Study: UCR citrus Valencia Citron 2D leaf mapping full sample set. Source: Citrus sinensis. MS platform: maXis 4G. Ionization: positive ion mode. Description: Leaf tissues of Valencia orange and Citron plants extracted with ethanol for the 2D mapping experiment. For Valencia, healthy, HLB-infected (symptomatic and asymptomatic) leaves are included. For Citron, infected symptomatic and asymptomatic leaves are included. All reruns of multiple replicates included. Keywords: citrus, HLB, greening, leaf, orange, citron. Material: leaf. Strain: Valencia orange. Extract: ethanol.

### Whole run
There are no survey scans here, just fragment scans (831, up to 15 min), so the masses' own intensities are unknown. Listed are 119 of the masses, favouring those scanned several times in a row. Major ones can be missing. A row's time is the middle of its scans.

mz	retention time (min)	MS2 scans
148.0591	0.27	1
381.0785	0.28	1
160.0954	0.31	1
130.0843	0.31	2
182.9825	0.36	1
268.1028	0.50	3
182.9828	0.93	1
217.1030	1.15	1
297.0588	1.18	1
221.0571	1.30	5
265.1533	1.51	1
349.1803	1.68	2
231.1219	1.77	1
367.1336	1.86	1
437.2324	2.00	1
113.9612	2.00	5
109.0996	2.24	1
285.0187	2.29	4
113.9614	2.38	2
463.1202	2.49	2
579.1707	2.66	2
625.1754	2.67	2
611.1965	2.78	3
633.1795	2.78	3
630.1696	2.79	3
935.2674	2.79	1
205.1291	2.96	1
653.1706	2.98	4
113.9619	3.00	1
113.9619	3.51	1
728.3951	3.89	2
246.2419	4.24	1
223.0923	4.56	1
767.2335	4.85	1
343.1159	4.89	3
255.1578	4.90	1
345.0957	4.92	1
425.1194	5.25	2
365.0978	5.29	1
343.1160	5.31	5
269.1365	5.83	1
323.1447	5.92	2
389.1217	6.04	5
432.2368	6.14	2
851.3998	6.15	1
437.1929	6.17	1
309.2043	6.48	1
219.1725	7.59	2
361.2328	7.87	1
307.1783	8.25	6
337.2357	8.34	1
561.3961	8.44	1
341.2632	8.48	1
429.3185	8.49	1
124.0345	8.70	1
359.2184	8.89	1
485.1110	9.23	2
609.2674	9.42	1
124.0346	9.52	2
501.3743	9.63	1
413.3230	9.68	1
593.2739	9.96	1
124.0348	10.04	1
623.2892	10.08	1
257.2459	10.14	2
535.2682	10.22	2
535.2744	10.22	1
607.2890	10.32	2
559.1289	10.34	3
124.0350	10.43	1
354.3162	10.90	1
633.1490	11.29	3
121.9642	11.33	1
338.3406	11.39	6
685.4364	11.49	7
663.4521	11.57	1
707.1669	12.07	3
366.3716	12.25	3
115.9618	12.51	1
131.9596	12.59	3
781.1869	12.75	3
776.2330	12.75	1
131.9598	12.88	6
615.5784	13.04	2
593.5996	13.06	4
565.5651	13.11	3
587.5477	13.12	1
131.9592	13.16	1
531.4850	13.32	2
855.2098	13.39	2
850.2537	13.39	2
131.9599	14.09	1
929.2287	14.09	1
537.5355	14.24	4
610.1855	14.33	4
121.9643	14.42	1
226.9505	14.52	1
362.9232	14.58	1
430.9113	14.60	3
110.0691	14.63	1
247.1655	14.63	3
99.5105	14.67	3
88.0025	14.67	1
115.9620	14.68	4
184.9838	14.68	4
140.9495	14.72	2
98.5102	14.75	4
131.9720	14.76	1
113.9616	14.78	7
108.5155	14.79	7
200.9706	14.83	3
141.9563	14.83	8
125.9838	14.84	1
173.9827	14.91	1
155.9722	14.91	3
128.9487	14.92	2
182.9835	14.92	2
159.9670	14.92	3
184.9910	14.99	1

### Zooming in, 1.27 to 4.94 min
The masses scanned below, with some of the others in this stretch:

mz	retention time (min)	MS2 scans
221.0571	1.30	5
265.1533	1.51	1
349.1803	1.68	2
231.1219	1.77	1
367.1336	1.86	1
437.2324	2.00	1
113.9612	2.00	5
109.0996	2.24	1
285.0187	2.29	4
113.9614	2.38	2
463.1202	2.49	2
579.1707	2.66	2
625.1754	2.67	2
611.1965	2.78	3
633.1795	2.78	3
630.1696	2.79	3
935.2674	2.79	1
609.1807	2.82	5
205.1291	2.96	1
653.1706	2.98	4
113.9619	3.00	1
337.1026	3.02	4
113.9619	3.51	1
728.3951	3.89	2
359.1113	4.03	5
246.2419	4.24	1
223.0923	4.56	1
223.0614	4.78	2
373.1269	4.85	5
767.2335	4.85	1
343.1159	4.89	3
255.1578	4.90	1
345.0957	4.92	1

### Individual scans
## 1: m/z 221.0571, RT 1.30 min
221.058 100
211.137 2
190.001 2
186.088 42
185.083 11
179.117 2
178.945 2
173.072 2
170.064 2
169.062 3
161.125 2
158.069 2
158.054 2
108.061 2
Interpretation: Ion C10H10ClN4+, likely [M+H]+ of C10H9ClN4; structure open. This scan alone may not settle the call. Estimated probability 0.87.
Fragment ions: 221.058 C10H10ClN4+ precursor; 185.083 C10H9N4+ loss of HCl

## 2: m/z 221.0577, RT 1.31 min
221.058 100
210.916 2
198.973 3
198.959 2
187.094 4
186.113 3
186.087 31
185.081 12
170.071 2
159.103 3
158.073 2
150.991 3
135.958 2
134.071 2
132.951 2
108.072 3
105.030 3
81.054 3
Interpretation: Ion formula C10H10ClN4+; adduct and structure open. This scan alone may not settle the call.

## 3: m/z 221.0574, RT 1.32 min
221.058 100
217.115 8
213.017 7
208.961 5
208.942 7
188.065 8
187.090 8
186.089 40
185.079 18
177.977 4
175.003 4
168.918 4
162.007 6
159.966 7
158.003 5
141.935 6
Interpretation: Ion formula C10H10ClN4+; adduct and structure open. This scan alone may not settle the call.

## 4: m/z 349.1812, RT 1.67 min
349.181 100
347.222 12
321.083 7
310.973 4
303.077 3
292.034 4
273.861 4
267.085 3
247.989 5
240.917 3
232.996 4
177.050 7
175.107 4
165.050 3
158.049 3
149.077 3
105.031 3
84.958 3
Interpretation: Best ion formula, uncertain: C14H30NaO8+. Another ion of the same compound would help confirm this.

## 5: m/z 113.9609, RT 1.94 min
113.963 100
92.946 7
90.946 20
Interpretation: Reads as inorganic or metal-containing ion. Estimated probability 0.80.

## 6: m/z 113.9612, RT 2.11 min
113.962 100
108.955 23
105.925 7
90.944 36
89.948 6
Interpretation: Reads as inorganic or metal-containing ion. This scan alone may not settle the call. Estimated probability 0.65.

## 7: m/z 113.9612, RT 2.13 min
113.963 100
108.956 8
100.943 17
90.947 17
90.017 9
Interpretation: Reads as inorganic or metal-containing ion. This scan alone may not settle the call. Estimated probability 0.65.

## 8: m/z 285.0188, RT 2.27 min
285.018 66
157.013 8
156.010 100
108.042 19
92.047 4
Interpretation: [M+H]+ of C10H9ClN4O2S; best candidate, uncertain: Sulfachloropyridazine, Nc1ccc(S(=O)(=O)Nc2ccc(Cl)nn2)cc1. Estimated probability 0.62.
Possible structures for C10H9ClN4O2S [M+H]+ (probability): 62% Sulfachloropyridazine, Nc1ccc(S(=O)(=O)Nc2ccc(Cl)nn2)cc1; 38% other

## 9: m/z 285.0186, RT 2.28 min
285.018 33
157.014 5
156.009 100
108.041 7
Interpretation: Likely Sulfachloropyridazine, Nc1ccc(S(=O)(=O)Nc2ccc(Cl)nn2)cc1 (C10H9ClN4O2S, [M+H]+). Estimated probability 0.89. Likely class: Benzene and substituted derivatives.
Possible structures for C10H9ClN4O2S [M+H]+ (probability): 89% Sulfachloropyridazine, Nc1ccc(S(=O)(=O)Nc2ccc(Cl)nn2)cc1; 4% Sulfaclozine, Nc1ccc(S(=O)(=O)Nc2cncc(Cl)n2)cc1; 7% other

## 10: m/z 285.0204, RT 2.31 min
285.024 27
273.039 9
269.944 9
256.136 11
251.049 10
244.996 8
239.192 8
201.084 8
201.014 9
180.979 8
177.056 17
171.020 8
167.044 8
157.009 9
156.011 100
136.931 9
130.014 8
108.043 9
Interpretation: [M+H]+ of C10H9ClN4O2S; best candidate, uncertain: Sulfaclozine, Nc1ccc(S(=O)(=O)Nc2cncc(Cl)n2)cc1. Estimated probability 0.58. Likely class: Benzene and substituted derivatives.
Fragment ions: 171.020 C8H8ClO2+; 156.011 C6H6NO2S+
Possible structures for C10H9ClN4O2S [M+H]+ (probability): 58% Sulfaclozine, Nc1ccc(S(=O)(=O)Nc2cncc(Cl)n2)cc1; 35% Sulfachloropyridazine, Nc1ccc(S(=O)(=O)Nc2ccc(Cl)nn2)cc1; 7% other

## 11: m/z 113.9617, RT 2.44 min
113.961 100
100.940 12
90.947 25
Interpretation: Reads as inorganic or metal-containing ion. This scan alone may not settle the call. Estimated probability 0.53.

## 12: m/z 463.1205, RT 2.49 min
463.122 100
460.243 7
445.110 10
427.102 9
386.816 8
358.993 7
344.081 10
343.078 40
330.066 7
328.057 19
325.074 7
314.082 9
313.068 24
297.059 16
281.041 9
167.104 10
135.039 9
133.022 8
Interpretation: Ion formula C22H23O11+; adduct and structure open. This scan alone may not settle the call.

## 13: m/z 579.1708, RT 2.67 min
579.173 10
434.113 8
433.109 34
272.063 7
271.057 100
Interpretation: [M+H]+ of C27H30O14; a weak lead is Isorhoifolin, CC1OC(OCC2OC(Oc3cc(O)c4c(=O)cc(-c5ccc(O)cc5)oc4c3)C(O)C(O)C2O)C(O)C(O)C1O or something close to it. Estimated probability 0.66.
Fragment ions: 579.173 C27H31O14+ precursor; 433.109 C21H21O10+; 271.057 C15H11O5+

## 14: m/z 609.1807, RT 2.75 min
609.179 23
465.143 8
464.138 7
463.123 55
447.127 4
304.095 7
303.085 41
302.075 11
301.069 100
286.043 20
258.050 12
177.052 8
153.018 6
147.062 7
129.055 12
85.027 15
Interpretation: [M+H]+ of C28H32O15; a weak lead is Diosmin, COc1ccc(-c2cc(=O)c3c(O)cc(OC4OC(COC5OC(C)C(O)C(O)C5O)C(O)C(O)C4O)cc3o2)cc1O or something close to it. Estimated probability 0.67. Likely class: Flavonoids.
Fragment ions: 609.179 C28H33O15+ precursor; 463.123 C22H23O11+; 447.127 C22H23O10+; 303.085 C16H15O6+; 301.069 C16H13O6+; 153.018 C7H5O4+; 129.055 C6H9O3+; 85.027 C4H5O2+

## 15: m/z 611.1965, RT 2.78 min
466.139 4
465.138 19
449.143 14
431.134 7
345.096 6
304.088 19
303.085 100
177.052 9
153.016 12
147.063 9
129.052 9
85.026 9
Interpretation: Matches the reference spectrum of Hesperidin. Formula C28H34O15, ion [M+H]+, structure COc1ccc(C2CC(=O)c3c(O)cc(OC4OC(COC5OC(C)C(O)C(O)C5O)C(O)C(O)C4O)cc3O2)cc1O. A positional isomer or stereoisomer could give the same spectrum.
Fragment ions: 465.138 C22H25O11+; 449.143 C22H25O10+; 431.134 C22H23O9+; 345.096 C18H17O7+; 303.085 C16H15O6+

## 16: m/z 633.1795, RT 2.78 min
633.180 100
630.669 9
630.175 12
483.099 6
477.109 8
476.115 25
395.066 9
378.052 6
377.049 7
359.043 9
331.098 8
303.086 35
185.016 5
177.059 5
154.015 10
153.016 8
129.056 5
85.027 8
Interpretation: Elutes with scan 15, and the two masses fit one molecule, C28H34O15, as [M+H]+ there and [M+Na]+ here. So this ion is probably C28H34NaO15+.
Fragment ions: 633.180 C28H34NaO15+ precursor; 303.086 C16H15O6+; 153.016 C5H6NaO4+; 85.027 C4H5O2+
Possible structures for C28H34O15 [M+Na]+ (probability): 11% Hesperidin, COc1ccc(C2CC(=O)c3c(O)cc(OC4OC(COC5OC(C)C(O)C(O)C5O)C(O)C(O)C4O)cc3O2)cc1O; 4% COc1cc(C2CC(=O)c3c(O)cc(OC4OC(CO)C(O)C(O)C4OC4OC(C)C(O)C(O)C4O)cc3O2)ccc1O; 3% Neohesperidin, COc1ccc(C2CC(=O)c3c(O)cc(OC4OC(CO)C(O)C(O)C4OC4OC(C)C(O)C(O)C4O)cc3O2)cc1O; 82% other

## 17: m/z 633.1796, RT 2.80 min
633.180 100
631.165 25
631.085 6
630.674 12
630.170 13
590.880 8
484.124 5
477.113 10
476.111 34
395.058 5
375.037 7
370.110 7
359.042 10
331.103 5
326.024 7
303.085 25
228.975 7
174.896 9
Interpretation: Elutes with scan 15, and together they fit one molecule, C28H34O15, as [M+H]+ there and [M+Na]+ here. So this ion is probably C28H34NaO15+.
Fragment ions: 633.180 C28H34NaO15+ precursor; 331.103 C14H19O9+
Possible structures for C28H34O15 [M+Na]+ (probability): 10% Hesperidin, COc1ccc(C2CC(=O)c3c(O)cc(OC4OC(COC5OC(C)C(O)C(O)C5O)C(O)C(O)C4O)cc3O2)cc1O; 90% other

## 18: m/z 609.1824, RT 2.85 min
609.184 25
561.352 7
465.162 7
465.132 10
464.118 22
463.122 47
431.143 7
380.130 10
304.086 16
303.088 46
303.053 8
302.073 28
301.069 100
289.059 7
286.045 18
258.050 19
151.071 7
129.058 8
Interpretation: [M+H]+ of C28H32O15; a weak lead is Diosmin, COc1ccc(-c2cc(=O)c3c(O)cc(OC4OC(COC5OC(C)C(O)C(O)C5O)C(O)C(O)C4O)cc3o2)cc1O or something close to it. Estimated probability 0.65. Likely class: Flavonoids.
Fragment ions: 609.184 C28H33O15+ precursor; 463.122 C22H23O11+; 303.088 C16H15O6+; 303.053 C8H15O12+; 301.069 C16H13O6+

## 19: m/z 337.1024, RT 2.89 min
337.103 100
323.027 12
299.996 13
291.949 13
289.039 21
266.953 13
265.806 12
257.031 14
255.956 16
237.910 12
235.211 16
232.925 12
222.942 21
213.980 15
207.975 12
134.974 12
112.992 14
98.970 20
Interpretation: Formula: undetermined. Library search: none.

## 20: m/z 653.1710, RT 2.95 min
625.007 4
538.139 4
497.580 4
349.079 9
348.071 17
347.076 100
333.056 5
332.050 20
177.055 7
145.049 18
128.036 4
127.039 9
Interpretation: Ion C29H33O17+, likely [M+H]+ of C29H32O17; structure open. Estimated probability 0.79. Likely class: Flavonoids.
Fragment ions: 347.076 C17H15O8+; 177.055 C10H9O3+; 145.049 C6H9O4+; 127.039 C6H7O3+

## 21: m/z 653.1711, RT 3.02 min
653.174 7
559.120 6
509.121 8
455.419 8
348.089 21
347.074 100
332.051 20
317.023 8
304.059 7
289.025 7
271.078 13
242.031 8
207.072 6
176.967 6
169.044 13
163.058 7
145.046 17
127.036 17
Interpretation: Ion C29H33O17+, likely [M+H]+ of C29H32O17; structure open. Estimated probability 0.77. Likely class: Flavonoids.
Fragment ions: 653.174 C29H33O17+ precursor; 347.074 C17H15O8+; 176.967 C4HO8+

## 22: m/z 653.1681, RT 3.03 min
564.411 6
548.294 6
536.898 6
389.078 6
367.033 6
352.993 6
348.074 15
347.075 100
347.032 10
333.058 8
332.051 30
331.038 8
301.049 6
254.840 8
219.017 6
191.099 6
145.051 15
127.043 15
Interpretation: Ion C29H33O17+, likely [M+H]+ of C29H32O17; structure open. Estimated probability 0.75.
Fragment ions: 347.075 C17H15O8+; 333.058 C16H13O8+

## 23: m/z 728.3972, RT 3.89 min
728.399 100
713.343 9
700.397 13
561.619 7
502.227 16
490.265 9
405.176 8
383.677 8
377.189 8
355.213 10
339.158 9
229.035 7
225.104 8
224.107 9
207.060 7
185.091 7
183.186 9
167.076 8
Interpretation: Best ion formula, uncertain: C36H54N7O9+. Estimated probability 0.59.
Fragment ions: 728.399 C36H54N7O9+ precursor; 700.397 C35H54N7O8+ loss of CO; 224.107 C15H14NO+; 207.060 C6H11N2O6+; 185.091 C8H13N2O3+; 183.186 C11H23N2+

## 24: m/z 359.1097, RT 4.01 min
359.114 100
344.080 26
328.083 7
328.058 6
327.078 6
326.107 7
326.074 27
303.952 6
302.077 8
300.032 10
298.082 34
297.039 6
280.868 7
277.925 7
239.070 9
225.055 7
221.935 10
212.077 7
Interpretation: Ion formula C19H19O7+; adduct and structure open. This scan alone may not settle the call.

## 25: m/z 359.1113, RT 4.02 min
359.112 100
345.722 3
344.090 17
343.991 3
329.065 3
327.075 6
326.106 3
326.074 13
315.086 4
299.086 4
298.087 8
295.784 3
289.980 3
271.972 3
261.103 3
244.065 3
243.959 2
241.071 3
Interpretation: Ion C19H19O7+, likely [M+H]+ of C19H18O7; structure open.

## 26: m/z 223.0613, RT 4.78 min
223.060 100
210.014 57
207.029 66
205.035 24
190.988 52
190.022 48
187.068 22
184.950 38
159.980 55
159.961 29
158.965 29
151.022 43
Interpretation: Best ion formula, uncertain: C11H11O5+. Possibly formed in the source. Much of the strong signal is not assigned to this ion.

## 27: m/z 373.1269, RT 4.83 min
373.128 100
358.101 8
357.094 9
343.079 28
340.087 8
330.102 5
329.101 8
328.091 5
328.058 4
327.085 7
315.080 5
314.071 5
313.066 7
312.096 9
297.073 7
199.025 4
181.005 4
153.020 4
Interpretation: Ion C20H21O7+, likely [M+H]+ of C20H20O7; structure open. Estimated probability 0.81. Likely class: Flavonoids.
Fragment ions: 373.128 C20H21O7+ precursor; 357.094 C19H17O7+ loss of CH4; 343.079 C18H15O7+ loss of C2H6; 329.101 C18H17O6+ loss of C2H4O; 327.085 C18H15O6+ loss of C2H6O; 297.073 C17H13O5+ loss of C3H8O2; 199.025 C8H7O6+

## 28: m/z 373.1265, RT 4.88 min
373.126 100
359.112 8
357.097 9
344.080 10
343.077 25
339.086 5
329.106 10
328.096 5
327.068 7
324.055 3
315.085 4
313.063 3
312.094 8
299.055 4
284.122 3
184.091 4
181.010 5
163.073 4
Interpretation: [M+H]+ of C20H20O7; a weak lead is Sinensetin, COc1ccc(-c2cc(=O)c3c(OC)c(OC)c(OC)cc3o2)cc1OC or something close to it.

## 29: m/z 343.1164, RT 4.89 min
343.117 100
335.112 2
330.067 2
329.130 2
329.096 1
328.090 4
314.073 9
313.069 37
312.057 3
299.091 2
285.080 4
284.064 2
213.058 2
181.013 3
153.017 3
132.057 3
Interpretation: Ion C19H19O6+, likely [M+H]+ of C19H18O6; structure open. This scan alone may not settle the call. Estimated probability 0.76.
Fragment ions: 343.117 C19H19O6+ precursor; 313.069 C17H13O6+ loss of C2H6; 299.091 C17H15O5+ loss of C2H4O; 181.013 C8H5O5+; 153.017 C7H5O4+

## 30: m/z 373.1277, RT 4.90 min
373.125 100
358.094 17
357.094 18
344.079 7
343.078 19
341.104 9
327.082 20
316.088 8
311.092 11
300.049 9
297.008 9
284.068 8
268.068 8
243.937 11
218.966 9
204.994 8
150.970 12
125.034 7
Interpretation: Ion formula C20H21O7+; adduct and structure open. This scan alone may not settle the call.

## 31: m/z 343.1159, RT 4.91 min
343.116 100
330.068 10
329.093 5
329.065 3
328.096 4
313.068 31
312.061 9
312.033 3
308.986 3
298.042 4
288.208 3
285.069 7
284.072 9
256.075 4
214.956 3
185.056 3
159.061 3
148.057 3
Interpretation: Ion formula C19H19O6+; adduct and structure open. This scan alone may not settle the call.

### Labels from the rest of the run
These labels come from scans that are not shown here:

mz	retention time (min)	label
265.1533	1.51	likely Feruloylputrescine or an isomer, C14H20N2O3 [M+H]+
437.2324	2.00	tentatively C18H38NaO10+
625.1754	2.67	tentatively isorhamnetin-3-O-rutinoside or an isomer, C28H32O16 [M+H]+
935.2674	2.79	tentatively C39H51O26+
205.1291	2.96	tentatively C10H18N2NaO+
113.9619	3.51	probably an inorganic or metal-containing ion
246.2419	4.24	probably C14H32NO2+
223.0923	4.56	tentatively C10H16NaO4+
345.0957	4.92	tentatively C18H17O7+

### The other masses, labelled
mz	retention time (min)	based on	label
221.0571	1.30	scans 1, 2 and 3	probably C10H9ClN4 [M+H]+
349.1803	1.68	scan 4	tentatively C14H30NaO8+
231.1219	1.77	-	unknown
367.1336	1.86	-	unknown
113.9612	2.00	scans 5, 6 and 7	probably an inorganic or metal-containing ion
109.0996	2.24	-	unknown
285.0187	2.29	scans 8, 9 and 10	likely Sulfachloropyridazine, C10H9ClN4O2S [M+H]+, often an added standard
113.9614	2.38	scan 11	probably an inorganic or metal-containing ion
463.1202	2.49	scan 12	probably C22H23O11+
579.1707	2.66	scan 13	tentatively Isorhoifolin or an isomer, C27H30O14 [M+H]+
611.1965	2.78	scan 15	putatively Hesperidin or an isomer, C28H34O15 [M+H]+
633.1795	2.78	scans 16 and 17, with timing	probably [M+Na]+ of the molecule that gives 611.1965 (putatively Hesperidin or an isomer)
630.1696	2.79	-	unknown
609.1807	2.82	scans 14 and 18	tentatively Diosmin or an isomer, C28H32O15 [M+H]+
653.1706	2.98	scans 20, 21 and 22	probably C29H32O17 [M+H]+
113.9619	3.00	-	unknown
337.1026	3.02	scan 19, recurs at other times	unknown (perhaps background, or a peak's tail)
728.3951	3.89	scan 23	tentatively C36H54N7O9+
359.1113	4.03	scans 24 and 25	probably C19H18O7 [M+H]+
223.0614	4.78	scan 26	tentatively C11H11O5+ (the spectrum may be mixed)
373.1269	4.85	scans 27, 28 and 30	tentatively Sinensetin or an isomer, C20H20O7 [M+H]+
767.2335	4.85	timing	probably [2M+Na]+ of the molecule that gives 373.1269 (tentatively Sinensetin or an isomer)
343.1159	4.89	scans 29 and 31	probably C19H18O6 [M+H]+
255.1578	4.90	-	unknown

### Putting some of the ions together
- At 2.78 min, 2 masses probably come from one molecule, putatively Hesperidin or an isomer (C28H34O15): 611.1965 [M+H]+ and 633.1795 [M+Na]+.
- At 4.85 min, 2 masses probably come from one molecule, tentatively Sinensetin or an isomer (C20H20O7): 373.1269 [M+H]+ and 767.2335 [2M+Na]+.